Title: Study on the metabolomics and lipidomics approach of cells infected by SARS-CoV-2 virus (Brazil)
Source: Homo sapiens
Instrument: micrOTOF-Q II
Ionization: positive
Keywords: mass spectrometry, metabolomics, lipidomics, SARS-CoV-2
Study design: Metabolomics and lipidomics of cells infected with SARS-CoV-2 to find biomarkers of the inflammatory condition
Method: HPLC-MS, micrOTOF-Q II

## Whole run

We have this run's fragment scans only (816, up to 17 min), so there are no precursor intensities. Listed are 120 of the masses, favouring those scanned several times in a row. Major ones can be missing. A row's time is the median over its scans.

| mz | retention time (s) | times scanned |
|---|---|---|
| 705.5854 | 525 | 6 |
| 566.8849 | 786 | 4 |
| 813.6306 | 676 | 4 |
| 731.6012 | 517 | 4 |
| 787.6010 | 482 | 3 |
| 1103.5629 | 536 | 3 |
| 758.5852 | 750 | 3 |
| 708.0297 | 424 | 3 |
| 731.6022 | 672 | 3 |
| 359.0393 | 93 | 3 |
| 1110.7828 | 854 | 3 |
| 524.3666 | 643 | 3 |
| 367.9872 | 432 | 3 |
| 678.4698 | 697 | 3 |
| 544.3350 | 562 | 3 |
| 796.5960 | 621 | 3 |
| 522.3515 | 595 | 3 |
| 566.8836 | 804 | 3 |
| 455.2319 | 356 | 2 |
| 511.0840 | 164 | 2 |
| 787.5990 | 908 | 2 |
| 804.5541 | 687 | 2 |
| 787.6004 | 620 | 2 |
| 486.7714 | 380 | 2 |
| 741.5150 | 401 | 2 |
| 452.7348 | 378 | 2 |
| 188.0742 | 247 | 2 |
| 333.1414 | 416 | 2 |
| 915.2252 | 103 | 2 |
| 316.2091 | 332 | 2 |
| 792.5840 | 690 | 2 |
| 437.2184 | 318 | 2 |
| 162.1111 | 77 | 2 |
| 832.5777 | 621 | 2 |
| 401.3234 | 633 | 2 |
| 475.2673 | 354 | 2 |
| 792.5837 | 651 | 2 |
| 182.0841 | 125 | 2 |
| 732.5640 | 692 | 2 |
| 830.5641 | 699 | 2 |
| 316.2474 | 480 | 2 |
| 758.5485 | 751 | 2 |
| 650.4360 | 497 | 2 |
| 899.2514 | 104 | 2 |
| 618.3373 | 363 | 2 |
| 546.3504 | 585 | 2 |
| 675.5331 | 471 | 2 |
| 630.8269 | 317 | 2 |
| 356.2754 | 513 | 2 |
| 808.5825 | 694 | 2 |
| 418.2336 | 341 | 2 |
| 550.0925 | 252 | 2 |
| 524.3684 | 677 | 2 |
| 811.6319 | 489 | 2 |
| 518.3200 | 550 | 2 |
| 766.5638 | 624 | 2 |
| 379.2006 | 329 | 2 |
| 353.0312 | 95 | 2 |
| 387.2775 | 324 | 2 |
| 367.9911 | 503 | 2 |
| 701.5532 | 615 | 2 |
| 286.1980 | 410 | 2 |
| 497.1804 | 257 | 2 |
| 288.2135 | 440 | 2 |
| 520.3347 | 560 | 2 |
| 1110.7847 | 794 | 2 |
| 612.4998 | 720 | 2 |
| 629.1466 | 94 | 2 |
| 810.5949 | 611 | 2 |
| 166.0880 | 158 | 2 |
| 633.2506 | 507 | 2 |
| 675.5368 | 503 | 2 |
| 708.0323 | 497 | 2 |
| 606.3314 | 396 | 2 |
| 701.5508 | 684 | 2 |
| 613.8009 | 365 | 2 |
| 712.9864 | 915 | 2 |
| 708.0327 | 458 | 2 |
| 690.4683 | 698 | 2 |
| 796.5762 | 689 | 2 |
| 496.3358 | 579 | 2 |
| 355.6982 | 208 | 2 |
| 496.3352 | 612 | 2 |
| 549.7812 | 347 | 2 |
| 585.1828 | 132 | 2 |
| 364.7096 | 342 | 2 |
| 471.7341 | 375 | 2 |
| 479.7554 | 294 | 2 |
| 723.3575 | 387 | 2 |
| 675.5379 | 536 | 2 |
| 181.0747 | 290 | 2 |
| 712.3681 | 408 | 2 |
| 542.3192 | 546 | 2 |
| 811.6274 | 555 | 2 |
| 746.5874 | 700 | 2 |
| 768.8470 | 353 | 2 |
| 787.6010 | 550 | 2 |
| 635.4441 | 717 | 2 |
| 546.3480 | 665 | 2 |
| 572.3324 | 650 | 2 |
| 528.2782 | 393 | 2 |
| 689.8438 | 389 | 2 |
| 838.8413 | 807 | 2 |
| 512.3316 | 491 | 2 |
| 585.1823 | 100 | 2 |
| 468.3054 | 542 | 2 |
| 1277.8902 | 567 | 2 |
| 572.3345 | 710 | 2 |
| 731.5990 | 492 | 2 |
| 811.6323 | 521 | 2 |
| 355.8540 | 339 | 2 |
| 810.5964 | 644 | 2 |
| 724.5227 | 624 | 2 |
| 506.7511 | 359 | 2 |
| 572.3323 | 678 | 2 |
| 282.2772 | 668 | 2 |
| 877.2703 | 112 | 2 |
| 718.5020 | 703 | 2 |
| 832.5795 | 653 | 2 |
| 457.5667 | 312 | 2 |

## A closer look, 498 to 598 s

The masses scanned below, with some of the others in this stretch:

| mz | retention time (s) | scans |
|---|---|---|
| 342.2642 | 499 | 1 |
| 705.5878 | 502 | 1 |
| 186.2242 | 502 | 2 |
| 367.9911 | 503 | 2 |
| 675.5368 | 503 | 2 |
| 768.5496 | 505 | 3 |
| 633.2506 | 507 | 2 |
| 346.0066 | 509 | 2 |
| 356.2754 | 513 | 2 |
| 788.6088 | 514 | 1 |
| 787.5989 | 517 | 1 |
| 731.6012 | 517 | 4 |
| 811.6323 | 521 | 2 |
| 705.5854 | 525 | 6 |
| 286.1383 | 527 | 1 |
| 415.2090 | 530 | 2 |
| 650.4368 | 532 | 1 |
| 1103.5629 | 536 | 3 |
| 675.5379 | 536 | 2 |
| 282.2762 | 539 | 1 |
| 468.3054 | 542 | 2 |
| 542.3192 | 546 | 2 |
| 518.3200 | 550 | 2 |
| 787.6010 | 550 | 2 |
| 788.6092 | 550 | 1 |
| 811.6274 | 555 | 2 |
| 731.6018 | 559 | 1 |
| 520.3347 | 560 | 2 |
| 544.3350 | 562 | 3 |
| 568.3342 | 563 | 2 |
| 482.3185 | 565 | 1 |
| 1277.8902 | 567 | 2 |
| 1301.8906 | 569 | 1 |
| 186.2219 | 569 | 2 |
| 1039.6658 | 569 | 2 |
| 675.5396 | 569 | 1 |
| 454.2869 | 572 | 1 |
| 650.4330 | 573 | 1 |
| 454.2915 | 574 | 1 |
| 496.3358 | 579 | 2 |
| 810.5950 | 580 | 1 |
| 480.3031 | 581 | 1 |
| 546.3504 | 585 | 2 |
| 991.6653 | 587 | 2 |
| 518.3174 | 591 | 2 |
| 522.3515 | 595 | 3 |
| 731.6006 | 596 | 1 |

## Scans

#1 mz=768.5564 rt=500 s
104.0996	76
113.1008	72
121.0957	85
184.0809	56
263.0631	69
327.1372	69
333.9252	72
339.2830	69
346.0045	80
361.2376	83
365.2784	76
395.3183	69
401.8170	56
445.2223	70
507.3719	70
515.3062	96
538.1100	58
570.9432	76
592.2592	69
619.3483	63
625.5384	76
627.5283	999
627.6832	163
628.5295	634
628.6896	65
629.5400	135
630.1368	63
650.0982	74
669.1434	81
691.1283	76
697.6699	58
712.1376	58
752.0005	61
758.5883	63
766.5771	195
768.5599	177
Tentative composition C43H78NO10+. Estimated probability 0.58.
Peak assignments: 184.0809 C5H14NO6+ | 327.1372 C23H19O2+ | 361.2376 C22H33O4+ | 625.5384 C38H73O6+ | 627.5283 C41H71O4+ | 628.5295 C40H70NO4+ | 768.5599 C43H78NO10+ precursor

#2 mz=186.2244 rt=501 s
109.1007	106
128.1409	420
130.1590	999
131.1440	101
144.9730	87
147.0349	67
No confident match or formula.

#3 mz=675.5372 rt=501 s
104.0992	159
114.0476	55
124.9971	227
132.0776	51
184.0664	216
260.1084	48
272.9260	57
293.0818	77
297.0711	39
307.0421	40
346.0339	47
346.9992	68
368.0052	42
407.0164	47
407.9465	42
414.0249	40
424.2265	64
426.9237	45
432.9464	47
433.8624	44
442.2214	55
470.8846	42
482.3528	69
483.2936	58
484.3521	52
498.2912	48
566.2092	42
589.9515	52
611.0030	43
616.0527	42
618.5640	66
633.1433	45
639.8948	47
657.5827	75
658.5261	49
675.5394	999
Tentative composition C37H76N2O6P+.

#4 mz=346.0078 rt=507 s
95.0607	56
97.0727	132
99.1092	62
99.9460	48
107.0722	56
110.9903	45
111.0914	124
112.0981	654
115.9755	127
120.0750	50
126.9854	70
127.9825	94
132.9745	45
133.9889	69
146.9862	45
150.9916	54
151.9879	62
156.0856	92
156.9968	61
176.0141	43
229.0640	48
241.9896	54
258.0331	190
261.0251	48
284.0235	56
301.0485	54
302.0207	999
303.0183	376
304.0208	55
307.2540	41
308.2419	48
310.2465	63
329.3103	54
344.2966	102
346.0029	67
Neutral losses: CO2 to 302.0207. Fragments with one fitting formula: 111.0914 C6H11N2+, 95.0607 C5H7N2+.

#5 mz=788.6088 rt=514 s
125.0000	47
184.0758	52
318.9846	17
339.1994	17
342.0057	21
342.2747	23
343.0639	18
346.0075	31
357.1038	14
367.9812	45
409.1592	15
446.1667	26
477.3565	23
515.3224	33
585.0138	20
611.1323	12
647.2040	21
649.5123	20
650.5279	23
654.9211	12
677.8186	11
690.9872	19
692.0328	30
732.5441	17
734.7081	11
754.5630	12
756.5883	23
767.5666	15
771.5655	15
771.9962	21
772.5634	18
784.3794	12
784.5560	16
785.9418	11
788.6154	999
Probably PC 36:1, C44H86NO8P, as [M+H]+.

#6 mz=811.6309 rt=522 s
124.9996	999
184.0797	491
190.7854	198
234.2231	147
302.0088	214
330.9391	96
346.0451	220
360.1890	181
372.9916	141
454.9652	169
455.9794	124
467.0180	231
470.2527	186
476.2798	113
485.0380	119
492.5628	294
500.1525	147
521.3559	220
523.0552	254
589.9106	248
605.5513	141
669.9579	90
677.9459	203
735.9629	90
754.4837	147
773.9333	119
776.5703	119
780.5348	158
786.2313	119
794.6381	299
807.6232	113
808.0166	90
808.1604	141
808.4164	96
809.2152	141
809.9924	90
Tentative composition C46H88N2O7P+. This scan alone may not settle the call.

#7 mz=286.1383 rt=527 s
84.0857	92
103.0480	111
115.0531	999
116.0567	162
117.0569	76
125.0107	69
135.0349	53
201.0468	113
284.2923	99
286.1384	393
Candidate ion formulas, none certain: C10H25NO6P+ 0.11.

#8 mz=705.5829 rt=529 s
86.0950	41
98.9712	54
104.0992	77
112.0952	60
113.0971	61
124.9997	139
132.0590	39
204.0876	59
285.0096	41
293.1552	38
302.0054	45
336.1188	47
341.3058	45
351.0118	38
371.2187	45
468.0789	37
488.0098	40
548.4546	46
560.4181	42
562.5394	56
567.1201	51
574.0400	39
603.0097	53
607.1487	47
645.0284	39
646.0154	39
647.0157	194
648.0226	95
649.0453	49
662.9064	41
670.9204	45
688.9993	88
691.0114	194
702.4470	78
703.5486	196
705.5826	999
Tentative composition C39H82N2O6P+. This scan alone may not settle the call.

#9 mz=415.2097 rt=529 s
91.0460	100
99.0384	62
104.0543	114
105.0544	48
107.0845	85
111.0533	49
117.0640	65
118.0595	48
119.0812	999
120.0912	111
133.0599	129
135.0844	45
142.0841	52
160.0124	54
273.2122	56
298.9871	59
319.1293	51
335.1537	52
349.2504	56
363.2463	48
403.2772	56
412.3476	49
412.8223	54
Ion C24H31O6+, likely [M+H]+ of C24H30O6; structure open. Much of the strong signal is not assigned to this ion.

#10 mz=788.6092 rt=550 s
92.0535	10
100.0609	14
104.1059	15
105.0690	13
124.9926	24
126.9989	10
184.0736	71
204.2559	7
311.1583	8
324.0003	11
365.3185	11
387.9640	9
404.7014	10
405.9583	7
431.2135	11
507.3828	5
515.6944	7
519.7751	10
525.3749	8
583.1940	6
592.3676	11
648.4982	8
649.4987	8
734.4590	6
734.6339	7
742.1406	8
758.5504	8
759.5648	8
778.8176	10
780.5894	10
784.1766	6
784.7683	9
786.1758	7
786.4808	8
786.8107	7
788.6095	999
[M+H]+ of PC 36:1, C44H86NO8P (rule-based lipid annotation).
Peak assignments: 104.1059 C5H14NO+ | 105.0690 C8H9+ | 311.1583 C13H28O6P+ | 788.6095 C44H87NO8P+ precursor

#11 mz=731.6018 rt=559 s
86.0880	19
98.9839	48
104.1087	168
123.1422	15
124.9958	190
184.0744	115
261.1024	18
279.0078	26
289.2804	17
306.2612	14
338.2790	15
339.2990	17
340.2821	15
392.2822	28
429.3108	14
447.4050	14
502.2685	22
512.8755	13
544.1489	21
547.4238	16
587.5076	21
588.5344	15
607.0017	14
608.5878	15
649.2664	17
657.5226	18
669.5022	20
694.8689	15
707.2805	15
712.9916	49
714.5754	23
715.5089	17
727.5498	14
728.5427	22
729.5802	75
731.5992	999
Level 3: SM 36:1;O2 | C41H83N2O6P | [M+H]+. Sum composition; the individual chains are not resolved.
Peak assignments: 98.9839 H4O4P+ | 338.2790 C17H41NO3P+ | 339.2990 C20H39N2O2+ | 340.2821 C20H38NO3+ | 429.3108 C24H46O4P+ | 547.4238 C29H60N2O5P+ | 588.5344 C38H70NO3+ | 657.5226 C38H74O6P+ loss of C3H10N2 | 714.5754 C41H81NO6P+ loss of NH3 | 731.5992 C41H84N2O6P+ precursor

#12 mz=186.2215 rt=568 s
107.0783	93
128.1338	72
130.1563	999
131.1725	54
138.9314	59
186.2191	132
Tentative composition C12H28N+. This scan alone may not settle the call. Much of the strong signal is not assigned to this ion.

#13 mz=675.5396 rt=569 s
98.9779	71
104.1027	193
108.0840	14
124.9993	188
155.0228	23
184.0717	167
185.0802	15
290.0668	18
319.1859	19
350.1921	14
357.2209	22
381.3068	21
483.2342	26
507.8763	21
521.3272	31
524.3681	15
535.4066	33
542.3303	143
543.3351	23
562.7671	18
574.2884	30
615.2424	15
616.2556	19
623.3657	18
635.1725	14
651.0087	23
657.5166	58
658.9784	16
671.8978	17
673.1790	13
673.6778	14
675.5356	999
[M+H]+ of SM 32:1;O2, C37H75N2O6P (rule-based lipid annotation).
Peak assignments: 124.9993 C2H6O4P+ | 184.0717 C5H15NO4P+ | 381.3068 C22H41N2O3+ | 535.4066 C29H60O6P+ | 675.5356 C37H76N2O6P+ precursor

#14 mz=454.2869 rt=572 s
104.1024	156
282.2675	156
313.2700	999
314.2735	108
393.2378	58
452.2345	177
LPE 16:0, C21H44NO7P, [M+H]+; lysophosphatidylethanolamine by its class-specific fragments. Branching and the place of the chain on the backbone are not determined.
Peak assignments: 313.2700 C19H37O3+ | 393.2378 C19H38O6P+ loss of C2H7NO

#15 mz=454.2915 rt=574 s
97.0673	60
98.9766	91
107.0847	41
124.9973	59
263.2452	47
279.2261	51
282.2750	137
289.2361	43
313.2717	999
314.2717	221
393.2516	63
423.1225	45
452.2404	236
Fragments are those of a lysophosphatidylethanolamine. Mass fits LPE 16:0, C21H44NO7P, as [M+H]+.
Peak assignments: 107.0847 C8H11+ | 289.2361 C16H33O4+ | 313.2717 C19H37O3+

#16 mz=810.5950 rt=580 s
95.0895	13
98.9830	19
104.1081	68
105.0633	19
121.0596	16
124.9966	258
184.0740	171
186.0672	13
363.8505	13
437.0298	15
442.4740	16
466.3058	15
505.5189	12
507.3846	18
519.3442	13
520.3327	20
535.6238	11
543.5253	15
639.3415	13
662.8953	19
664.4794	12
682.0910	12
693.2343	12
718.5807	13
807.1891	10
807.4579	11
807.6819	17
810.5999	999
PC 38:4, C46H84NO8P, [M+H]+; phosphatidylcholine by its class-specific fragments.
Peak assignments: 98.9830 H4O4P+ | 466.3058 C26H45NO4P+ | 519.3442 C27H52O7P+ | 718.5807 C44H81NO4P+ loss of C2H4O4 | 810.5999 C46H85NO8P+ precursor

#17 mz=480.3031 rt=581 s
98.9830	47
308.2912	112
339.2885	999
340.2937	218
Fragments are those of a lysophosphatidylethanolamine. Mass fits LPE 18:1, C23H46NO7P, as [M+H]+.
Peak assignments: 98.9830 H4O4P+ | 308.2912 C20H38NO+ | 339.2885 C21H39O3+

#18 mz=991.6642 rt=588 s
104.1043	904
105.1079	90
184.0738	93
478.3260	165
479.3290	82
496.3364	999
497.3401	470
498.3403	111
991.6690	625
Composition C48H101N2O14P2+; not identified further. Estimated probability 0.98.

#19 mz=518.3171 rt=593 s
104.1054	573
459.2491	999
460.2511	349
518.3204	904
Probably LPC 16:0, C24H50NO7P, as [M+Na]+. Estimated probability 0.76.
Peak assignments: 104.1054 C5H14NO+ | 459.2491 C21H41NaO7P+ loss of C3H9N | 518.3204 C24H50NNaO7P+ precursor

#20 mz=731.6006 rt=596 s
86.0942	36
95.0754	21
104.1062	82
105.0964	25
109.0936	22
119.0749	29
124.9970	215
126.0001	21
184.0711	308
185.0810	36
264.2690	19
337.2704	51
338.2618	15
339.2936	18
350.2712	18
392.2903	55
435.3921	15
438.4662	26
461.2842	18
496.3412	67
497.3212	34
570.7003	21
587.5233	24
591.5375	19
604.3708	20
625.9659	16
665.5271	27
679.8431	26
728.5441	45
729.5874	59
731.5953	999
Lipid: SM 36:1;O2 (C41H83N2O6P, [M+H]+).
Peak assignments: 104.1062 C5H14NO+ | 124.9970 C4HN2O3+ | 184.0711 C5H15NO4P+ | 264.2690 C18H34N+ | 438.4662 C29H60NO+ | 731.5953 C41H84N2O6P+ precursor

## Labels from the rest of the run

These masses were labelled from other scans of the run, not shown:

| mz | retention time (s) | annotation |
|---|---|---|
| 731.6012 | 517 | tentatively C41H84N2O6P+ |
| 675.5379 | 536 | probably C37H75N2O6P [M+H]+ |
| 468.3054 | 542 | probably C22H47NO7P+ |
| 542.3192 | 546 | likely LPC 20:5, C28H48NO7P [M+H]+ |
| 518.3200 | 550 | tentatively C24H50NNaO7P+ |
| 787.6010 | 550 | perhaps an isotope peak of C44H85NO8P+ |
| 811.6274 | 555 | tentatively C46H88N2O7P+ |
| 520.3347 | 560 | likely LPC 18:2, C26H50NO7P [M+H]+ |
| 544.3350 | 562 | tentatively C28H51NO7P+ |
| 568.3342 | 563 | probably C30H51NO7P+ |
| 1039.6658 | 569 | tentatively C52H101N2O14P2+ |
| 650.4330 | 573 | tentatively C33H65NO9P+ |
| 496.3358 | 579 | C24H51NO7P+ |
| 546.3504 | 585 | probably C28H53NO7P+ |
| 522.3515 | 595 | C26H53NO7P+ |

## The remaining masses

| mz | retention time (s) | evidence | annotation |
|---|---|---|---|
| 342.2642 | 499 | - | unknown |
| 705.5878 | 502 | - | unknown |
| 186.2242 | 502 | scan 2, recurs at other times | unknown (perhaps background, or a peak's tail) |
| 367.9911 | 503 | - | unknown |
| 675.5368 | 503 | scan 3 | tentatively C37H76N2O6P+ |
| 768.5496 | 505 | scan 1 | tentatively C43H78NO10+ |
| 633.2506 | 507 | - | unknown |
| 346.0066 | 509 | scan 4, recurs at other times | unknown (perhaps background, or a peak's tail) |
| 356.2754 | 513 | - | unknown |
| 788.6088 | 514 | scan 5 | likely PC 36:1, C44H86NO8P [M+H]+ |
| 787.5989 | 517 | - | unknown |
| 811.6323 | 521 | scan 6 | tentatively C46H88N2O7P+ |
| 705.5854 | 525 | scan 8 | tentatively C39H82N2O6P+ |
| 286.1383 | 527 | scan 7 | unknown |
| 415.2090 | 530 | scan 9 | probably C24H30O6 [M+H]+ (the spectrum may be mixed) |
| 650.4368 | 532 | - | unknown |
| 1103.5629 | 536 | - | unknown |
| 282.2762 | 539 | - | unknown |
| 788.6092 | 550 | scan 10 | PC 36:1, C44H86NO8P [M+H]+ |
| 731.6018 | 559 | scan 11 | SM 36:1;O2, C41H83N2O6P [M+H]+ |
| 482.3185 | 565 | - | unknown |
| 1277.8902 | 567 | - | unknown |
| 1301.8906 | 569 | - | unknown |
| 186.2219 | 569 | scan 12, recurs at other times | tentatively C12H28N+ (the spectrum may be mixed) (perhaps background, or a peak's tail) |
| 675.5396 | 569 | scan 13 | SM 32:1;O2, C37H75N2O6P [M+H]+ |
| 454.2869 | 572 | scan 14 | LPE 16:0, C21H44NO7P [M+H]+ |
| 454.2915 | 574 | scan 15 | LPE 16:0, C21H44NO7P [M+H]+ |
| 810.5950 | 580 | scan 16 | PC 38:4, C46H84NO8P [M+H]+ |
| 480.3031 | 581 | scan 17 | LPE 18:1, C23H46NO7P [M+H]+ |
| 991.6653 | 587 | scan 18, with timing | probably [2M+H]+ of the molecule that gives 518.3174 (likely LPC 16:0) |
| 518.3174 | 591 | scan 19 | likely LPC 16:0, C24H50NO7P [M+Na]+ |
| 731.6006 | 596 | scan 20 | SM 36:1;O2, C41H83N2O6P [M+H]+ |

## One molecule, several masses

- At 591 s, 2 masses probably come from one molecule, likely LPC 16:0 (C24H50NO7P): 518.3174 [M+Na]+ and 991.6653 [2M+H]+.